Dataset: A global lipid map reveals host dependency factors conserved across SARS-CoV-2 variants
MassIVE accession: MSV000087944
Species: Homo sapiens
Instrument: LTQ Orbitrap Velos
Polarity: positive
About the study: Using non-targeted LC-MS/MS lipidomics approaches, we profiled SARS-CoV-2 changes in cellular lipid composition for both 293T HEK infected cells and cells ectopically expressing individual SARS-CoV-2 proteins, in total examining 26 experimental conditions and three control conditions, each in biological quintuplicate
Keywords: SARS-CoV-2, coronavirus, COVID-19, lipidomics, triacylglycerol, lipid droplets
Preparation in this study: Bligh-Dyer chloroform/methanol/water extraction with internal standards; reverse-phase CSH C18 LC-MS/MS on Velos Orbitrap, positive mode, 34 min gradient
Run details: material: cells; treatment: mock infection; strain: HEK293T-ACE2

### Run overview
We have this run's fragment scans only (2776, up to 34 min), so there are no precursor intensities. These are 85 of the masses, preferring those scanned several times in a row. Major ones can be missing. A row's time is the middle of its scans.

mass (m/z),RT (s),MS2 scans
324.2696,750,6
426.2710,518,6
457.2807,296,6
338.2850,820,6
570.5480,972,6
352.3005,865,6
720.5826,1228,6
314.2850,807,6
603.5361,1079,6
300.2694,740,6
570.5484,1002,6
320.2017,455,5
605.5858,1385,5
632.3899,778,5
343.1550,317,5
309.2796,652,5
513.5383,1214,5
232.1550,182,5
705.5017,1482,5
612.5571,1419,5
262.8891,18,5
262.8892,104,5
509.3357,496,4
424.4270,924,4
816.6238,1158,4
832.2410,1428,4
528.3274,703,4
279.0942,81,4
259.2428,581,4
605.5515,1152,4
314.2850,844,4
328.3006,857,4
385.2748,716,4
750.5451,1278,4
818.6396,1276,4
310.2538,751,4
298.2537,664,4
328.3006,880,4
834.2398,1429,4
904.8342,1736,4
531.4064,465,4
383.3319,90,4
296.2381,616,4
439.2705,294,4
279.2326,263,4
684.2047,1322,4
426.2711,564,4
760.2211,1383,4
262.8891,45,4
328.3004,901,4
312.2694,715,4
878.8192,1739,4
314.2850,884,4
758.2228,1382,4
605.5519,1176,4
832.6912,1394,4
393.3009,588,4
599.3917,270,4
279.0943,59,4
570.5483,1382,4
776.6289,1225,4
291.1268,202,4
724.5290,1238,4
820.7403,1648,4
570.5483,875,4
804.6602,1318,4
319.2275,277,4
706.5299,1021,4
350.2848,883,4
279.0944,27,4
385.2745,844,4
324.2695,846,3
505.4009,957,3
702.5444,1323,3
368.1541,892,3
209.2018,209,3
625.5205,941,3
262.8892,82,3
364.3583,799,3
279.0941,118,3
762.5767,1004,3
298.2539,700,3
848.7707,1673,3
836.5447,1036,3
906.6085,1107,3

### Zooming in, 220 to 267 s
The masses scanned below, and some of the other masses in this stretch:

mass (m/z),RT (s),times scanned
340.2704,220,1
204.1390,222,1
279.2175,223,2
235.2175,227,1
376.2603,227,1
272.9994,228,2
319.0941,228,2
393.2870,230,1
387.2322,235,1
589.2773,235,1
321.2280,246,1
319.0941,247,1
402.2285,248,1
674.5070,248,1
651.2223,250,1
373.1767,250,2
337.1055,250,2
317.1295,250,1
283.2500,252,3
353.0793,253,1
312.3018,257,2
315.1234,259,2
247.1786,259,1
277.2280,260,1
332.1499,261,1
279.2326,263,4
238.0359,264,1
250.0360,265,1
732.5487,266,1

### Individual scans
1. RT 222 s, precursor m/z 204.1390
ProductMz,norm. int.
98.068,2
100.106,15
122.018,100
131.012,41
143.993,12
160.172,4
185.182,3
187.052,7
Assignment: Best ion formula, uncertain: C13H18NO+. A better scan would help confirm this. Some main peaks are unassigned, so the spectrum may be mixed.

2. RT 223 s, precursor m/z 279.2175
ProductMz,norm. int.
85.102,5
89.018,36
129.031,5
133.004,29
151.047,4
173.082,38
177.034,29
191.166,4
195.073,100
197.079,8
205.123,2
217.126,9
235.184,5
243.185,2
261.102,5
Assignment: The ion is C14H31O5+. A better scan would help confirm this. Some main peaks are unassigned, so the spectrum may be mixed.

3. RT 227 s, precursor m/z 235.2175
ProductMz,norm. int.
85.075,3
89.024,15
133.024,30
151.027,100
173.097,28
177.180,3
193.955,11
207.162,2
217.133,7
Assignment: Best ion formula, uncertain: C15H27N2+. A better scan would help confirm this. Some main peaks are unassigned, so the spectrum may be mixed.

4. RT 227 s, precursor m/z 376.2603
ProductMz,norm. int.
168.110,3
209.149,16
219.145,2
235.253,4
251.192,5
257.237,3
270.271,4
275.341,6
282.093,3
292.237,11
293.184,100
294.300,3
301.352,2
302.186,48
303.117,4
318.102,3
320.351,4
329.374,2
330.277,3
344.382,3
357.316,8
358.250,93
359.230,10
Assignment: Best ion formula, uncertain: C21H34N3O3+. Another ion of the same compound would help confirm this. Confidence 0.57.
Annotated peaks: 302.186 C17H24N3O2+ (C4H10O lost) | 358.250 C21H32N3O2+ (H2O lost)

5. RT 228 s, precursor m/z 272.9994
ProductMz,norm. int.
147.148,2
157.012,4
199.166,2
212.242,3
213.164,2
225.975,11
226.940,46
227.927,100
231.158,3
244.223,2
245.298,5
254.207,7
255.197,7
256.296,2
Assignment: Reads as inorganic or metal-containing ion. A better scan would help confirm this. Confidence 0.78.

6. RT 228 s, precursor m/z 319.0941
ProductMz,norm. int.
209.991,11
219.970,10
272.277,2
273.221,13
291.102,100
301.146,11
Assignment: Best ion formula, uncertain: C16H19N2OS2+. A better scan would help confirm this.

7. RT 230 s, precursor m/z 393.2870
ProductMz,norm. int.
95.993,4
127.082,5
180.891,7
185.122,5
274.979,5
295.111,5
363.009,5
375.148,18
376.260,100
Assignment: Best ion formula, uncertain: C21H37N4O3+. Confidence 0.65.
Annotated peaks: 376.260 C21H34N3O3+ (NH3 lost)

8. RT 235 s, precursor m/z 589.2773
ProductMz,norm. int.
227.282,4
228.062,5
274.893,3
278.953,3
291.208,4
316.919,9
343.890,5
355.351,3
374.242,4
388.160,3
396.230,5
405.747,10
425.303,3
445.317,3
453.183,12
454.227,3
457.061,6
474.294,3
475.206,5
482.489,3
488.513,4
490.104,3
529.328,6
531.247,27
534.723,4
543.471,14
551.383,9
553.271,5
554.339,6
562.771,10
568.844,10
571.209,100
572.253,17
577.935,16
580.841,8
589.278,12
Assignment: Best ion formula, uncertain: C30H41N2O10+. Another ion of the same compound would help confirm this. Some main peaks are unassigned, so the spectrum may be mixed.

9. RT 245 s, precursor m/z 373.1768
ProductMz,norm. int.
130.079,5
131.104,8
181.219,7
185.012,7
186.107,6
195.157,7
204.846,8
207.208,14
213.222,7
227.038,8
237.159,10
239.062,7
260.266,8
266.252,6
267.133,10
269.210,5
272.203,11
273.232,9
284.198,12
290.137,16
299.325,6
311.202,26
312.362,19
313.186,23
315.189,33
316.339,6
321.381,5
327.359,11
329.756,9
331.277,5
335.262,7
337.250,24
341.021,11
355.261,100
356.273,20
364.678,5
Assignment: Best ion formula, uncertain: C20H25N2O5+. A better scan would help confirm this. Some main peaks are unassigned, so the spectrum may be mixed.

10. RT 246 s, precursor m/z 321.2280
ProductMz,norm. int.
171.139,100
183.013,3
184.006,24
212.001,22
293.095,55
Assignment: Likely formula C16H32O6 ([M+H]+, ion C16H33O6+).

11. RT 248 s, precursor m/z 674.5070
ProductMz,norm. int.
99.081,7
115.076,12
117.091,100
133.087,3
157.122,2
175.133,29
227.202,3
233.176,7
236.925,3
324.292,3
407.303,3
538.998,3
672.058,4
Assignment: Tentatively PPG (11), CC(O)COC(C)COC(C)COC(C)COC(C)COC(C)COC(C)COC(C)COC(C)COC(C)COC(C)CO (C33H68O12, [M+NH4]+). Confidence 0.70. Likely class: Organooxygen compounds.
Annotated peaks: 99.081 C6H11O+ | 115.076 C6H11O2+ | 117.091 C6H13O2+ | 175.133 C9H19O3+ | 233.176 C12H25O4+
Structure candidates for C33H68O12 [M+NH4]+, most likely first: PPG (11), CC(O)COC(C)COC(C)COC(C)COC(C)COC(C)COC(C)COC(C)COC(C)COC(C)COC(C)CO, p=0.70 | not listed, p=0.30

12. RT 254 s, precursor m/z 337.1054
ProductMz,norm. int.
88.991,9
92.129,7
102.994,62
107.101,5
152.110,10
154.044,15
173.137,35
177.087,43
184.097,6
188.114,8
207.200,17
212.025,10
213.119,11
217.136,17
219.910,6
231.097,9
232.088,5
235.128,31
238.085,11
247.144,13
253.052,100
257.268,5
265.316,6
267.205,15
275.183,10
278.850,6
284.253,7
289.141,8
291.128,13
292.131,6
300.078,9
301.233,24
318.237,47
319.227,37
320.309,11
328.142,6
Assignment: Best ion formula, uncertain: C18H18NaO5+. Another ion of the same compound would help confirm this. Some main peaks are unassigned, so the spectrum may be mixed.

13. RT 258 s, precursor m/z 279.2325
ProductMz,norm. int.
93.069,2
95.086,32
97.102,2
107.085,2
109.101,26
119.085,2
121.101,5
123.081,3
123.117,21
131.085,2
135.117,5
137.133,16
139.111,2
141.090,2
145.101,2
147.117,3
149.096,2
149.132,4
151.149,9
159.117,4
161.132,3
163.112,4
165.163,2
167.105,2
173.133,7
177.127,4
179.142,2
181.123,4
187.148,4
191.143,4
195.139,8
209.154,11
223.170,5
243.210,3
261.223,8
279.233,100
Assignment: Likely the lipid FA 18:3 (C18H30O2, [M+H]+). Confidence 0.79.
Annotated peaks: 93.069 C7H9+ | 95.086 C7H11+ | 97.102 C7H13+ | 107.085 C8H11+ | 109.101 C8H13+ | 119.085 C9H11+ | 121.101 C9H13+ | 123.081 C8H11O+ | 123.117 C9H15+ | 131.085 C10H11+ | 135.117 C10H15+ | 137.133 C10H17+ | 139.111 C9H15O+ | 145.101 C11H13+ | 147.117 C11H15+ | 149.096 C10H13O+ | 149.132 C11H17+ | 151.149 C11H19+ | 161.132 C12H17+ | 163.112 C11H15O+ | 165.163 C12H21+ | 177.127 C12H17O+ | 181.123 C11H17O2+ (C7H14 lost) | 191.143 C13H19O+ (C5H12O lost) | 195.139 C12H19O2+ (C6H12 lost) | 209.154 C13H21O2+ (C5H10 lost) | 223.170 C14H23O2+ (C4H8 lost) | 243.210 C18H27+ (2 H2O lost) | 261.223 C18H29O+ (H2O lost) | 279.233 precursor

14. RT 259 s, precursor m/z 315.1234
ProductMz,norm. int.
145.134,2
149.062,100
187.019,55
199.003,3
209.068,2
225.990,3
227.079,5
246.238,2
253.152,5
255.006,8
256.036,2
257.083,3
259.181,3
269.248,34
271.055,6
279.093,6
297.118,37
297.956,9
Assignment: Best ion formula, uncertain: C18H19O5+. Some main peaks are unassigned, so the spectrum may be mixed.

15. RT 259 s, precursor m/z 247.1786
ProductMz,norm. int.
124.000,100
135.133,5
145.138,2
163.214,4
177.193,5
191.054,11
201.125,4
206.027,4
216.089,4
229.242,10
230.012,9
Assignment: Best ion formula, uncertain: C13H24N2NaO+. Another ion of the same compound would help confirm this. Some main peaks are unassigned, so the spectrum may be mixed.

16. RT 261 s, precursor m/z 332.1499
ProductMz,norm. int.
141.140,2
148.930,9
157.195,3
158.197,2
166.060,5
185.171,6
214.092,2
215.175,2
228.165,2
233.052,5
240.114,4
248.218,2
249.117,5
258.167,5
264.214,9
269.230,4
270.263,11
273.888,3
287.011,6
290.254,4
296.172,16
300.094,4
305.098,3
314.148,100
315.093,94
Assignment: Best ion formula, uncertain: C18H22NO5+. A better scan would help confirm this. Some main peaks are unassigned, so the spectrum may be mixed.

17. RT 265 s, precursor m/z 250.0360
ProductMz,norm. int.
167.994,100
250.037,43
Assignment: Likely formula C12H11NOS2 ([M+H]+, ion C12H12NOS2+). Confidence 0.88.
Annotated peaks: 167.994 C7H6NS2+ (C5H6O lost) | 250.037 precursor

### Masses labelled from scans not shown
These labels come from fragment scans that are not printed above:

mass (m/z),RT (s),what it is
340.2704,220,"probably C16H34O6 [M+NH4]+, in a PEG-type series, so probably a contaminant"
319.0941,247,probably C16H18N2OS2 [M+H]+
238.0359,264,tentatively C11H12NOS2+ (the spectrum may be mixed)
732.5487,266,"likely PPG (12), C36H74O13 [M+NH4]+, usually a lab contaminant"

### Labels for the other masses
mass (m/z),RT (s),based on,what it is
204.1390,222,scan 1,tentatively C13H18NO+ (the spectrum may be mixed)
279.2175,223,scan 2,probably C14H31O5+ (the spectrum may be mixed)
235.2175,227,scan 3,tentatively C15H27N2+ (the spectrum may be mixed)
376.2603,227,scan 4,tentatively C21H34N3O3+
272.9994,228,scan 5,probably an inorganic or metal-containing ion
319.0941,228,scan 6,tentatively C16H19N2OS2+
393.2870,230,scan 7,tentatively C21H37N4O3+
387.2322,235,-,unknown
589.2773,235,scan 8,tentatively C30H41N2O10+ (the spectrum may be mixed)
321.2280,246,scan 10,probably C16H32O6 [M+H]+
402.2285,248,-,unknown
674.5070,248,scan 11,"tentatively PPG (11), C33H68O12 [M+NH4]+, usually a lab contaminant"
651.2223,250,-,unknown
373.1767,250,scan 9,tentatively C20H25N2O5+ (the spectrum may be mixed)
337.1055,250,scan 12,tentatively C18H18NaO5+ (the spectrum may be mixed)
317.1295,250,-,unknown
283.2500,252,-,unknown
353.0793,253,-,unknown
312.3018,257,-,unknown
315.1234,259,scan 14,tentatively C18H19O5+ (the spectrum may be mixed)
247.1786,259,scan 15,tentatively C13H24N2NaO+ (the spectrum may be mixed)
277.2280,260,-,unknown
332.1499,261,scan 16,tentatively C18H22NO5+ (the spectrum may be mixed)
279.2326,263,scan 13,"likely FA 18:3, C18H30O2 [M+H]+"
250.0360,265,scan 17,probably C12H11NOS2 [M+H]+